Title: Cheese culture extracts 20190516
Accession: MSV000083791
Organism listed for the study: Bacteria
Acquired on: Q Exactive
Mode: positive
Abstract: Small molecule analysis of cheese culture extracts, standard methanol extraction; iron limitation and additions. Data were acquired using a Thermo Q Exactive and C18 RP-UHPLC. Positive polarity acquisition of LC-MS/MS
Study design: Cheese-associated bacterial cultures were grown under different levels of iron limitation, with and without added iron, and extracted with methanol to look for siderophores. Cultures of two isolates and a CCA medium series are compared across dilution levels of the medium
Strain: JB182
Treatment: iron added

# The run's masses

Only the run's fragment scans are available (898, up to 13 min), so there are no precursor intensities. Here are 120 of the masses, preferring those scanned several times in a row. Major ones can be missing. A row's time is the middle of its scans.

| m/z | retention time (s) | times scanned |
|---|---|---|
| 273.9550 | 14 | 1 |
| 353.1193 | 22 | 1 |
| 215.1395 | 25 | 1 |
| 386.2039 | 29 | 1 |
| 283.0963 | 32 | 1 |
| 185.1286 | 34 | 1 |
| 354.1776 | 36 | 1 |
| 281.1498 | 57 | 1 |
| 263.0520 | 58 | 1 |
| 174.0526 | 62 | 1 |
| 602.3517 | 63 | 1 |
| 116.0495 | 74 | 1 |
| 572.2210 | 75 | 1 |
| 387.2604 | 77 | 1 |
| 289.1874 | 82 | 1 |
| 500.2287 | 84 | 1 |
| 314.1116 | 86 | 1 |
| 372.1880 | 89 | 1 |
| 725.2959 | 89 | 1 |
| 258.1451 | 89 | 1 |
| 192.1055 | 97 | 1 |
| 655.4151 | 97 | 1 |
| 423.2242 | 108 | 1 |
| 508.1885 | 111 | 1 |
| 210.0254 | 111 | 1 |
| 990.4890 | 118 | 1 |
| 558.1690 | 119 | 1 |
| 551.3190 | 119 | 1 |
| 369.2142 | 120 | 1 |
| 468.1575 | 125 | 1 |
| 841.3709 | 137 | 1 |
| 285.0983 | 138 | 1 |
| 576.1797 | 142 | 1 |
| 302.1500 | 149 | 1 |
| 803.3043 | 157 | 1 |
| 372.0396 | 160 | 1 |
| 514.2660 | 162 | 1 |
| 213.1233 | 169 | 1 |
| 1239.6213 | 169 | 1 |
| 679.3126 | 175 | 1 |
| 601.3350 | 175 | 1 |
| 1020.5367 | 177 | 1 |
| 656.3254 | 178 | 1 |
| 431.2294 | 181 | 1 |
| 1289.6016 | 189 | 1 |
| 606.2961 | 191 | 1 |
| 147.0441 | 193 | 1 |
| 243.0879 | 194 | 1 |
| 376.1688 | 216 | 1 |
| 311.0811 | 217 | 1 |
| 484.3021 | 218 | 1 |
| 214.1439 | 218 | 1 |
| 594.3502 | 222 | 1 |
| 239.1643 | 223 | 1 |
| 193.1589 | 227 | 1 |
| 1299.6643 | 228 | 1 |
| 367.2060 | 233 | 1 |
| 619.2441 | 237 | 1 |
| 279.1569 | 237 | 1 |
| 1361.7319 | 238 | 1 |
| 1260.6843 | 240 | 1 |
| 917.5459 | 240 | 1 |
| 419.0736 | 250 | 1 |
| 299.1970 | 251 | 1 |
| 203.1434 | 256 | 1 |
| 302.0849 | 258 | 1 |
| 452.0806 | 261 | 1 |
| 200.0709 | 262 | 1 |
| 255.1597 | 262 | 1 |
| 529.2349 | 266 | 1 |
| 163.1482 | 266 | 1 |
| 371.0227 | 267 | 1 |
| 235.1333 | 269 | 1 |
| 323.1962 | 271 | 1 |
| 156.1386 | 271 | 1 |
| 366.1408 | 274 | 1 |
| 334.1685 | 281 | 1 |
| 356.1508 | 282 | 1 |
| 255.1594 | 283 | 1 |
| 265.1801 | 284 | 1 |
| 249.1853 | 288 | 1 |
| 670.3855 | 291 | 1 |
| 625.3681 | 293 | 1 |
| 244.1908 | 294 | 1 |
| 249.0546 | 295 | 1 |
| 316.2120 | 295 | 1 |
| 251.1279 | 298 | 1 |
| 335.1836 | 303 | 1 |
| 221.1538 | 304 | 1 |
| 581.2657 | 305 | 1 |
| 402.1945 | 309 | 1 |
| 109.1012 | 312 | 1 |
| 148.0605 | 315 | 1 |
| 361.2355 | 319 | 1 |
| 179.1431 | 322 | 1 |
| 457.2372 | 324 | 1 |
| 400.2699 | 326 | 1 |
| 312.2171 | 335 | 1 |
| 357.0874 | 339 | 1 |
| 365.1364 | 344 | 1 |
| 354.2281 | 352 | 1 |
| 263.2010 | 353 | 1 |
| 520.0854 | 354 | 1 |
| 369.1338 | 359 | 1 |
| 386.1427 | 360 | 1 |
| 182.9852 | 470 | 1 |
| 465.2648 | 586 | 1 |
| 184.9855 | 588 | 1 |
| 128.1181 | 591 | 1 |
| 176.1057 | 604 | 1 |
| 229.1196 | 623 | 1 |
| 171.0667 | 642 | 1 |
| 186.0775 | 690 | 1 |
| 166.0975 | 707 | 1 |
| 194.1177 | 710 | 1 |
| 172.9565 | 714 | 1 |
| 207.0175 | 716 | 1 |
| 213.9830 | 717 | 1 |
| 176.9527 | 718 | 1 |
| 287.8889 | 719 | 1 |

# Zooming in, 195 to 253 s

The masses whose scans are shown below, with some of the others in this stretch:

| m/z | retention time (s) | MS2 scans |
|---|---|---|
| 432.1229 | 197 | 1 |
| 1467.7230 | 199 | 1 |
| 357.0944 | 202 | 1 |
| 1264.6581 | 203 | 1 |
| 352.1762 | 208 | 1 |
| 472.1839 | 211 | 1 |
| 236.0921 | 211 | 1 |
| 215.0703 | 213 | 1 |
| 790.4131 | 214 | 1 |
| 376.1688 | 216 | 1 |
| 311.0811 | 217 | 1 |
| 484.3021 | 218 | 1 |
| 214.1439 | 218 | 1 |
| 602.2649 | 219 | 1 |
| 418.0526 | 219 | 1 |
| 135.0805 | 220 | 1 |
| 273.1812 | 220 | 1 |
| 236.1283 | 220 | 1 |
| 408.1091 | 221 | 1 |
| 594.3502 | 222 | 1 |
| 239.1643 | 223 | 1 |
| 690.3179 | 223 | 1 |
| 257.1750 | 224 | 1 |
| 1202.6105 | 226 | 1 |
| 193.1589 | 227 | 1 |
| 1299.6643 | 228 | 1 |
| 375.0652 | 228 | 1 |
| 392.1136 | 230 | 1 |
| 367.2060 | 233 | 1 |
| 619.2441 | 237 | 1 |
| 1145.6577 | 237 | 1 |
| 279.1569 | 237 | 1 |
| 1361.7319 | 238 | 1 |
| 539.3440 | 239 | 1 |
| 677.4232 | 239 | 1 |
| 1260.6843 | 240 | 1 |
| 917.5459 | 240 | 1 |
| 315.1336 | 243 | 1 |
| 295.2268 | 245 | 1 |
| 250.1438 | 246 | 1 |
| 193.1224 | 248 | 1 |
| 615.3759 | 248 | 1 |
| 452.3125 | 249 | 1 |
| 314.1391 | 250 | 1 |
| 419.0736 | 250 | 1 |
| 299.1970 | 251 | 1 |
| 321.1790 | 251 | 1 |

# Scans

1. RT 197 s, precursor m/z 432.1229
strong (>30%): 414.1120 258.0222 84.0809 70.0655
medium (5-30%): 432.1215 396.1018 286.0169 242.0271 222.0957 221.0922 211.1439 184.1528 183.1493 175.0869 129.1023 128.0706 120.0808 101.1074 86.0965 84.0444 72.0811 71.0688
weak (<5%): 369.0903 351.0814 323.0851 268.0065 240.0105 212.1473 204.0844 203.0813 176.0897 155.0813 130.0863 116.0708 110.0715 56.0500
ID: Best ion formula, uncertain: C20H22N3O6S+.
Peak formulas, by exact mass: m/z 70.0655 C4H8N+ | m/z 72.0811 C4H10N+ | m/z 84.0444 C4H6NO+ | m/z 84.0809 C5H10N+ | m/z 86.0965 C5H12N+ | m/z 101.1074 C5H13N2+ | m/z 110.0715 C5H8N3+ | m/z 120.0808 C8H10N+ | m/z 128.0706 C6H10NO2+ | m/z 129.1023 C6H13N2O+ | m/z 175.0869 C10H11N2O+ | m/z 221.0922 C11H13N2O3+ | m/z 222.0957 C12H16NOS+ | m/z 242.0271 C13H8NO2S+ | m/z 258.0222 C13H8NO3S+ | m/z 286.0169 C14H8NO4S+ | m/z 323.0851 C18H15N2O2S+ | m/z 351.0814 C19H15N2O3S+ | m/z 396.1018 C20H18N3O4S+ (2 H2O lost) | m/z 414.1120 C20H20N3O5S+ (H2O lost) | m/z 432.1215 C20H22N3O6S+ (precursor)

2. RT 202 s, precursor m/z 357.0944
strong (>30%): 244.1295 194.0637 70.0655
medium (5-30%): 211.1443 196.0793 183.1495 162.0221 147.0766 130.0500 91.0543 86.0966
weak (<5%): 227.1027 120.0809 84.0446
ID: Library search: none. No formula scored well. By mass alone: 147.0766 C5H11N2O3+, 130.0500 C5H8NO3+, 91.0543 C7H7+, 86.0966 C5H12N+, 70.0655 C4H8N+. Commonly read as 70.0655 (proline immonium), though other structures fit.

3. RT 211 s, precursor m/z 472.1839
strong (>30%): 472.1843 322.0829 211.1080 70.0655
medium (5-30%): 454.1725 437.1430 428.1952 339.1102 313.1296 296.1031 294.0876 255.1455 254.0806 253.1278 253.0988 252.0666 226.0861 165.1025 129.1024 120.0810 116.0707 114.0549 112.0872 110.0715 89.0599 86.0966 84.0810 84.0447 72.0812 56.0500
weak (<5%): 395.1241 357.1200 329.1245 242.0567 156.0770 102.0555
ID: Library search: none. Ranked ion formulas (unconfirmed): C22H26N5O7+, score 0.15. Losses from the precursor: H2O to 454.1725. By mass alone: 165.1025 C9H13N2O+, 129.1024 C6H13N2O+, 120.0810 C8H10N+, 116.0707 C5H10NO2+, 114.0549 C5H8NO2+, 112.0872 C5H10N3+, 110.0715 C5H8N3+, 89.0599 C4H9O2+, 86.0966 C5H12N+, 84.0810 C5H10N+, 84.0447 C4H6NO+, 72.0812 C4H10N+, 70.0655 C4H8N+, 56.0500 C3H6N+. Commonly read as 86.0966 (leucine or isoleucine immonium), 84.0810 (lysine or pipecolate immonium), 70.0655 (proline immonium), though other structures fit.

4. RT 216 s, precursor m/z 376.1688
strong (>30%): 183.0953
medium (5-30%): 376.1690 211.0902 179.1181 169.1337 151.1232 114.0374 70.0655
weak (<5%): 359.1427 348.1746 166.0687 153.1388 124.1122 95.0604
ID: Best ion formula, uncertain: C19H26N3O3S+.
Peak formulas, by exact mass: m/z 70.0655 C4H8N+ | m/z 95.0604 C5H7N2+ | m/z 114.0374 C5H8NS+ | m/z 151.1232 C9H15N2+ | m/z 169.1337 C9H17N2O+ | m/z 179.1181 C10H15N2O+ | m/z 183.0953 C9H15N2S+ | m/z 211.0902 C10H15N2OS+ | m/z 348.1746 C18H26N3O2S+ (CO lost) | m/z 376.1690 C19H26N3O3S+ (precursor)

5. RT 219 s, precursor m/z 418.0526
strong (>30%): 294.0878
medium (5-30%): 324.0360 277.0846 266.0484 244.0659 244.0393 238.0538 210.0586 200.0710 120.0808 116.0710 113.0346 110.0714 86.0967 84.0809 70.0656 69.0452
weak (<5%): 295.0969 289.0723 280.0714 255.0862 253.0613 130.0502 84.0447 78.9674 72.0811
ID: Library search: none. Ranked ion formulas (unconfirmed): C18H16N3O5S2+, score 0.73; C15H14F2N3O7S+, score 0.11. The first would be C18H15N3O5S2 as [M+H]+. Under C18H16N3O5S2+: assigned ions: 324.0360 C14H14NO4S2+, 294.0878 C16H12N3O3+, 280.0714 C15H10N3O3+, 266.0484 C12H12NO4S+, 253.0613 C14H9N2O3+, 238.0538 C11H12NO3S+, 210.0586 C10H12NO2S+, 130.0502 C5H8NO3+, 120.0808 C8H10N+, 113.0346 C4H5N2O2+, 110.0714 C5H8N3+, 84.0447 C4H6NO+, 78.9674 CH3S2+, 70.0656 C4H8N+, 69.0452 C3H5N2+.

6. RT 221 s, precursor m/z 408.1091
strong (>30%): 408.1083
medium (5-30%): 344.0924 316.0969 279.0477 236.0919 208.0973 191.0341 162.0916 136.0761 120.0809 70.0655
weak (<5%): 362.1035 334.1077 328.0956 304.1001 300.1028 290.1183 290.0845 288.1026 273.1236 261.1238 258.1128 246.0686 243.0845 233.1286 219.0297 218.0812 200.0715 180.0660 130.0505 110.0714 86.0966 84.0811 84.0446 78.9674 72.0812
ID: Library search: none. Ranked ion formulas (unconfirmed): C15H18N7O5S+, score 0.64; C17H23NNaO7S+, score 0.19. The first would be C15H17N7O5S as [M+H]+. Under C15H18N7O5S+: fragment formulas: 362.1035 C14H16N7O3S+, 344.0924 C14H14N7O2S+, 334.1077 C13H16N7O2S+, 290.1183 C12H16N7S+, 279.0477 C9H7N6O5+, 243.0845 C7H11N6O4+, 162.0916 C10H12NO+, 136.0761 C8H10NO+, 130.0505 C5H8NO3+, 120.0809 C8H10N+, 110.0714 C5H8N3+, 86.0966 C5H12N+, 84.0811 C5H10N+, 84.0446 C4H6NO+, 72.0812 C4H10N+, 70.0655 C4H8N+. Losses from the precursor: CH2O2 to 362.1035, CH2O2 + H2O to 344.0924.

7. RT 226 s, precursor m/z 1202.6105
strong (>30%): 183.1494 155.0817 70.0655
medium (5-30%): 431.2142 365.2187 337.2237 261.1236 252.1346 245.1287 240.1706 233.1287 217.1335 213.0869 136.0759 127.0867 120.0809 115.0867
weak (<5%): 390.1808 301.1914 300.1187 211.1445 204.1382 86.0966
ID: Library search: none. No formula scored well. By mass alone: 155.0817 C7H11N2O2+, 136.0759 C8H10NO+, 127.0867 C6H11N2O+, 120.0809 C8H10N+, 115.0867 C5H11N2O+, 70.0655 C4H8N+. Commonly read as 136.0759 (tyrosine immonium), 120.0809 (phenylalanine immonium), 70.0655 (proline immonium), though other structures fit.

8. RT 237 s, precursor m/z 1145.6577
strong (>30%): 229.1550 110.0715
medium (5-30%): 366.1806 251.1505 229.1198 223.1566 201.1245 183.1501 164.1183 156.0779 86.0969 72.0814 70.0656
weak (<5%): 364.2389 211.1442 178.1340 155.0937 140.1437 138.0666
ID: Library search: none. No formula scored well. By mass alone: 164.1183 C9H14N3+, 110.0715 C5H8N3+, 86.0969 C5H12N+, 72.0814 C4H10N+, 70.0656 C4H8N+. Commonly read as 110.0715 (histidine immonium), 70.0656 (proline immonium), though other structures fit.

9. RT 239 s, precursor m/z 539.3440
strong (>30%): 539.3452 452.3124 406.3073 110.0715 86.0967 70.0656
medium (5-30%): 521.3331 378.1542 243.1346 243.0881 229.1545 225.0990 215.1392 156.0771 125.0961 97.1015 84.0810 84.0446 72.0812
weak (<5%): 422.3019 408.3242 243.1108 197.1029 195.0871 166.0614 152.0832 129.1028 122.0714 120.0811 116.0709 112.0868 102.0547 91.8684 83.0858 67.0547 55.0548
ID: Best ion formula, uncertain: C27H47N4O7+.
Peak formulas, by exact mass: m/z 55.0548 C4H7+ | m/z 67.0547 C5H7+ | m/z 70.0656 C4H8N+ | m/z 72.0812 C4H10N+ | m/z 83.0858 C6H11+ | m/z 84.0446 C4H6NO+ | m/z 84.0810 C5H10N+ | m/z 86.0967 C5H12N+ | m/z 97.1015 C7H13+ | m/z 110.0715 C5H8N3+ | m/z 112.0868 C5H10N3+ | m/z 116.0709 C5H10NO2+ | m/z 120.0811 C8H10N+ | m/z 125.0961 C8H13O+ | m/z 129.1028 C6H13N2O+ | m/z 156.0771 C6H10N3O2+ | m/z 215.1392 C10H19N2O3+ | m/z 225.0990 C9H13N4O3+ | m/z 229.1545 C11H21N2O3+ | m/z 243.0881 C12H11N4O2+ | m/z 243.1346 C11H19N2O4+ | m/z 406.3073 C23H40N3O3+ | m/z 452.3124 C24H42N3O5+ (C3H5NO2 lost) | m/z 521.3331 C27H45N4O6+ (H2O lost) | m/z 539.3452 C27H47N4O7+ (precursor)

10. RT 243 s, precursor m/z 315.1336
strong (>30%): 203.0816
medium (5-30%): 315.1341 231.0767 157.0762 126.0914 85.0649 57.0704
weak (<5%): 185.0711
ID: Ion C17H19N2O4+, likely [M+H]+ of C17H18N2O4; structure open.
Peak formulas, by exact mass: m/z 57.0704 C4H9+ | m/z 85.0649 C5H9O+ | m/z 126.0914 C7H12NO+ | m/z 157.0762 C10H9N2+ | m/z 185.0711 C11H9N2O+ | m/z 203.0816 C11H11N2O2+ | m/z 231.0767 C12H11N2O3+ (C5H8O lost) | m/z 315.1341 C17H19N2O4+ (precursor)

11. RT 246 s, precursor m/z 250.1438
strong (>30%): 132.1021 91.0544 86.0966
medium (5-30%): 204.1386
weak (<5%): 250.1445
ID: Ion formula C14H20NO3+; adduct and structure open. Class: Carboxylic acids and derivatives.
Peak formulas, by exact mass: m/z 86.0966 C5H12N+ | m/z 91.0544 C7H7+ | m/z 132.1021 C6H14NO2+ | m/z 204.1386 C13H18NO+ (CH2O2 lost) | m/z 250.1445 C14H20NO3+ (precursor)

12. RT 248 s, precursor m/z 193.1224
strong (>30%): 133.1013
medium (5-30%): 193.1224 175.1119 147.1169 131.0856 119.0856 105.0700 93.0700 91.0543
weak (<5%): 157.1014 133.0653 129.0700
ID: Ion formula C12H17O2+; adduct and structure open.
Peak formulas, by exact mass: m/z 91.0543 C7H7+ | m/z 93.0700 C7H9+ | m/z 105.0700 C8H9+ (C4H8O2 lost) | m/z 119.0856 C9H11+ (C3H6O2 lost) | m/z 129.0700 C10H9+ | m/z 131.0856 C10H11+ (C2H6O2 lost) | m/z 133.1013 C10H13+ (C2H4O2 lost) | m/z 147.1169 C11H15+ (CH2O2 lost) | m/z 157.1014 C12H13+ (2 H2O lost) | m/z 175.1119 C12H15O+ (H2O lost) | m/z 193.1224 C12H17O2+ (precursor)

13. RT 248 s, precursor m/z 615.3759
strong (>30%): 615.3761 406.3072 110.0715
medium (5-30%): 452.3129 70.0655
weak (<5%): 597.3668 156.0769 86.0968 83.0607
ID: Ion C33H51N4O7+, likely [M+H]+ of C33H50N4O7; structure open.
Possible structures for C33H50N4O7 [M+H]+ (probability): O=C(O)CCCCCCCCCCCCCCCCC(=O)NC(Cc1cnc[nH]1)C(=O)NC(Cc1ccc(O)cc1)C(=O)O (in silico): 0.17 | something else: 0.83
Peak formulas, by exact mass: m/z 70.0655 C4H8N+ | m/z 83.0607 C4H7N2+ | m/z 110.0715 C5H8N3+ | m/z 406.3072 C23H40N3O3+ | m/z 452.3129 C24H42N3O5+ | m/z 597.3668 C33H49N4O6+ (H2O lost) | m/z 615.3761 C33H51N4O7+ (precursor)

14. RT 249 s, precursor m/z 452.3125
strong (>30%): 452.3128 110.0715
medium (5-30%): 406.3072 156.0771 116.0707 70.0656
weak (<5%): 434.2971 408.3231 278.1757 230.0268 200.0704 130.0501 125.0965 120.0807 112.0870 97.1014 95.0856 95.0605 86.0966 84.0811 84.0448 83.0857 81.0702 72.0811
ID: Best ion formula, uncertain: C24H42N3O5+.
Possible structures for C24H41N3O5 [M+H]+ (probability): O=C(O)CCCCCCCCCCCCCCCCC(=O)NC(Cc1cnc[nH]1)C(=O)O (in silico): 0.21 | something else: 0.79
Peak formulas, by exact mass: m/z 70.0656 C4H8N+ | m/z 81.0702 C6H9+ | m/z 84.0448 C4H6NO+ | m/z 84.0811 C5H10N+ | m/z 86.0966 C5H12N+ | m/z 95.0605 C5H7N2+ | m/z 97.1014 C7H13+ | m/z 110.0715 C5H8N3+ | m/z 112.0870 C5H10N3+ | m/z 116.0707 C5H10NO2+ | m/z 120.0807 C8H10N+ | m/z 125.0965 C8H13O+ | m/z 130.0501 C5H8NO3+ | m/z 156.0771 C6H10N3O2+ | m/z 200.0704 C12H10NO2+ | m/z 278.1757 C16H24NO3+ | m/z 406.3072 C23H40N3O3+ (CH2O2 lost) | m/z 408.3231 C23H42N3O3+ (CO2 lost) | m/z 452.3128 C24H42N3O5+ (precursor)

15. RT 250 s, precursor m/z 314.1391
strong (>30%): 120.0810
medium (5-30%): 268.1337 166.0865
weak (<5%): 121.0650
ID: Ion C18H20NO4+, likely [M+H]+ of C18H19NO4; structure open.
Possible structures for C18H19NO4 [M+H]+ (probability): O=C(NC(Cc1ccccc1)C(=O)O)C(O)Cc1ccccc1 (in silico): 0.14 | O=C(O)C(Cc1ccccc1)NC1OC(=O)C2C3C=CC(C3)C12: 0.05 | something else: 0.81
Peak formulas, by exact mass: m/z 120.0810 C8H10N+ | m/z 166.0865 C9H12NO2+ | m/z 268.1337 C17H18NO2+ (CH2O2 lost)

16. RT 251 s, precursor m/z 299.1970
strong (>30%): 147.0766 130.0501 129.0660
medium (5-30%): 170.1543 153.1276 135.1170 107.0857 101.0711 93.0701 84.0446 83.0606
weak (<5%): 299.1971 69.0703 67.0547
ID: Ion formula C15H27N2O4+; adduct and structure open.
Peak formulas, by exact mass: m/z 67.0547 C5H7+ | m/z 83.0606 C4H7N2+ | m/z 84.0446 C4H6NO+ | m/z 93.0701 C7H9+ | m/z 101.0711 C4H9N2O+ | m/z 107.0857 C8H11+ | m/z 129.0660 C5H9N2O2+ | m/z 130.0501 C5H8NO3+ | m/z 135.1170 C10H15+ | m/z 147.0766 C5H11N2O3+ | m/z 153.1276 C10H17O+ | m/z 170.1543 C10H20NO+ | m/z 299.1971 C15H27N2O4+ (precursor)

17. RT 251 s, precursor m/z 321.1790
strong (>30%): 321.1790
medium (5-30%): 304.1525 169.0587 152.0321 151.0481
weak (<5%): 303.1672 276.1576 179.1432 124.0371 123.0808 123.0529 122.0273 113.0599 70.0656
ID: Ion C15H26N2NaO4+, likely [M+Na]+ of C15H26N2O4; structure open. Class: Carboxylic acids and derivatives.
Peak formulas, by exact mass: m/z 70.0656 C4H8N+ | m/z 123.0529 C4H8N2NaO+ | m/z 123.0808 C8H11O+ | m/z 124.0371 C4H7NNaO2+ | m/z 151.0481 C5H8N2NaO2+ | m/z 152.0321 C5H7NNaO3+ | m/z 169.0587 C5H10N2NaO3+ | m/z 179.1432 C12H19O+ | m/z 276.1576 C14H23NNaO3+ (CH3NO lost) | m/z 303.1672 C15H24N2NaO3+ (H2O lost) | m/z 304.1525 C15H23NNaO4+ (NH3 lost) | m/z 321.1790 C15H26N2NaO4+ (precursor)

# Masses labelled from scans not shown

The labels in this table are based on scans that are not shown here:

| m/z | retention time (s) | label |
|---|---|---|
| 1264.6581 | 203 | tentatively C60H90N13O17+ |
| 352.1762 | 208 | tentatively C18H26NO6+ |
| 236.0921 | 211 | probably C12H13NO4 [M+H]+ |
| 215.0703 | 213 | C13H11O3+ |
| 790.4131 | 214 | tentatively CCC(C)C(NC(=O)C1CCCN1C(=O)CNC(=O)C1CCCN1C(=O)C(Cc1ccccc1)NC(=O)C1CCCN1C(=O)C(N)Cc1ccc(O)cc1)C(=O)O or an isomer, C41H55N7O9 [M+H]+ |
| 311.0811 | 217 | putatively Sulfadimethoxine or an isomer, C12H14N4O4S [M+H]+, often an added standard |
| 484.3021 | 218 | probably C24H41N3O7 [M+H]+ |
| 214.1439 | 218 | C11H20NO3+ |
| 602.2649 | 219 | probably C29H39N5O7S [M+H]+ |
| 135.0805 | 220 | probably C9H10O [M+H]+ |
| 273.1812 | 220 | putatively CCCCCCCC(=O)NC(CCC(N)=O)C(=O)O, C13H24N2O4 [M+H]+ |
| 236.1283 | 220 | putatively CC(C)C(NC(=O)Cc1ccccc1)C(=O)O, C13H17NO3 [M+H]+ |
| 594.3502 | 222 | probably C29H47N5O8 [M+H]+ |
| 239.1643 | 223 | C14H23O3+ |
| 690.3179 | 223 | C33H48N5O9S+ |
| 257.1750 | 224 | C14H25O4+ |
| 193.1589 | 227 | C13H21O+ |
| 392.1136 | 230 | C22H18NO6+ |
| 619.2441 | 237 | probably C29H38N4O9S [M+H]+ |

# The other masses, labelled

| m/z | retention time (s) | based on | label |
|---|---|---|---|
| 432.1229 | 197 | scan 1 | tentatively C20H22N3O6S+ |
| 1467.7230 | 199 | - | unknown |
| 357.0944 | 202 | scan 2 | unknown |
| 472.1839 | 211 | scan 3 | unknown |
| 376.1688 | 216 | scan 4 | tentatively C19H26N3O3S+ |
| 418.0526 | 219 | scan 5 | unknown |
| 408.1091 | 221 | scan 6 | unknown |
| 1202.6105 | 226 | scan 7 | unknown |
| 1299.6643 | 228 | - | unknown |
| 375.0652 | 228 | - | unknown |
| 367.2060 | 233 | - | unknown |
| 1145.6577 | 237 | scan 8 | unknown |
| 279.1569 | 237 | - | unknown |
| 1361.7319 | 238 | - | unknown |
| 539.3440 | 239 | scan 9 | tentatively C27H47N4O7+ |
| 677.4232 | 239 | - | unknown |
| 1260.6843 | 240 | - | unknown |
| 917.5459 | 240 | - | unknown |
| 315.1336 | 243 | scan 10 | probably C17H18N2O4 [M+H]+ |
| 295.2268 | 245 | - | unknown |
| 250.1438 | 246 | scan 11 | C14H20NO3+ |
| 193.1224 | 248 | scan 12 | C12H17O2+ |
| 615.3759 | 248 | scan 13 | probably C33H50N4O7 [M+H]+ |
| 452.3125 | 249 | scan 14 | tentatively C24H42N3O5+ |
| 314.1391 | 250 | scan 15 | probably C18H19NO4 [M+H]+ |
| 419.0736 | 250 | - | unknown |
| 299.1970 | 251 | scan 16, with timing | probably [M+H]+ of the molecule that gives 321.1790 (C15H26N2O4) |
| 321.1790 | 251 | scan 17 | probably C15H26N2O4 [M+Na]+ |

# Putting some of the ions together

- At 251 s, 2 masses probably come from one molecule, C15H26N2O4: 321.1790 [M+Na]+ and 299.1970 [M+H]+.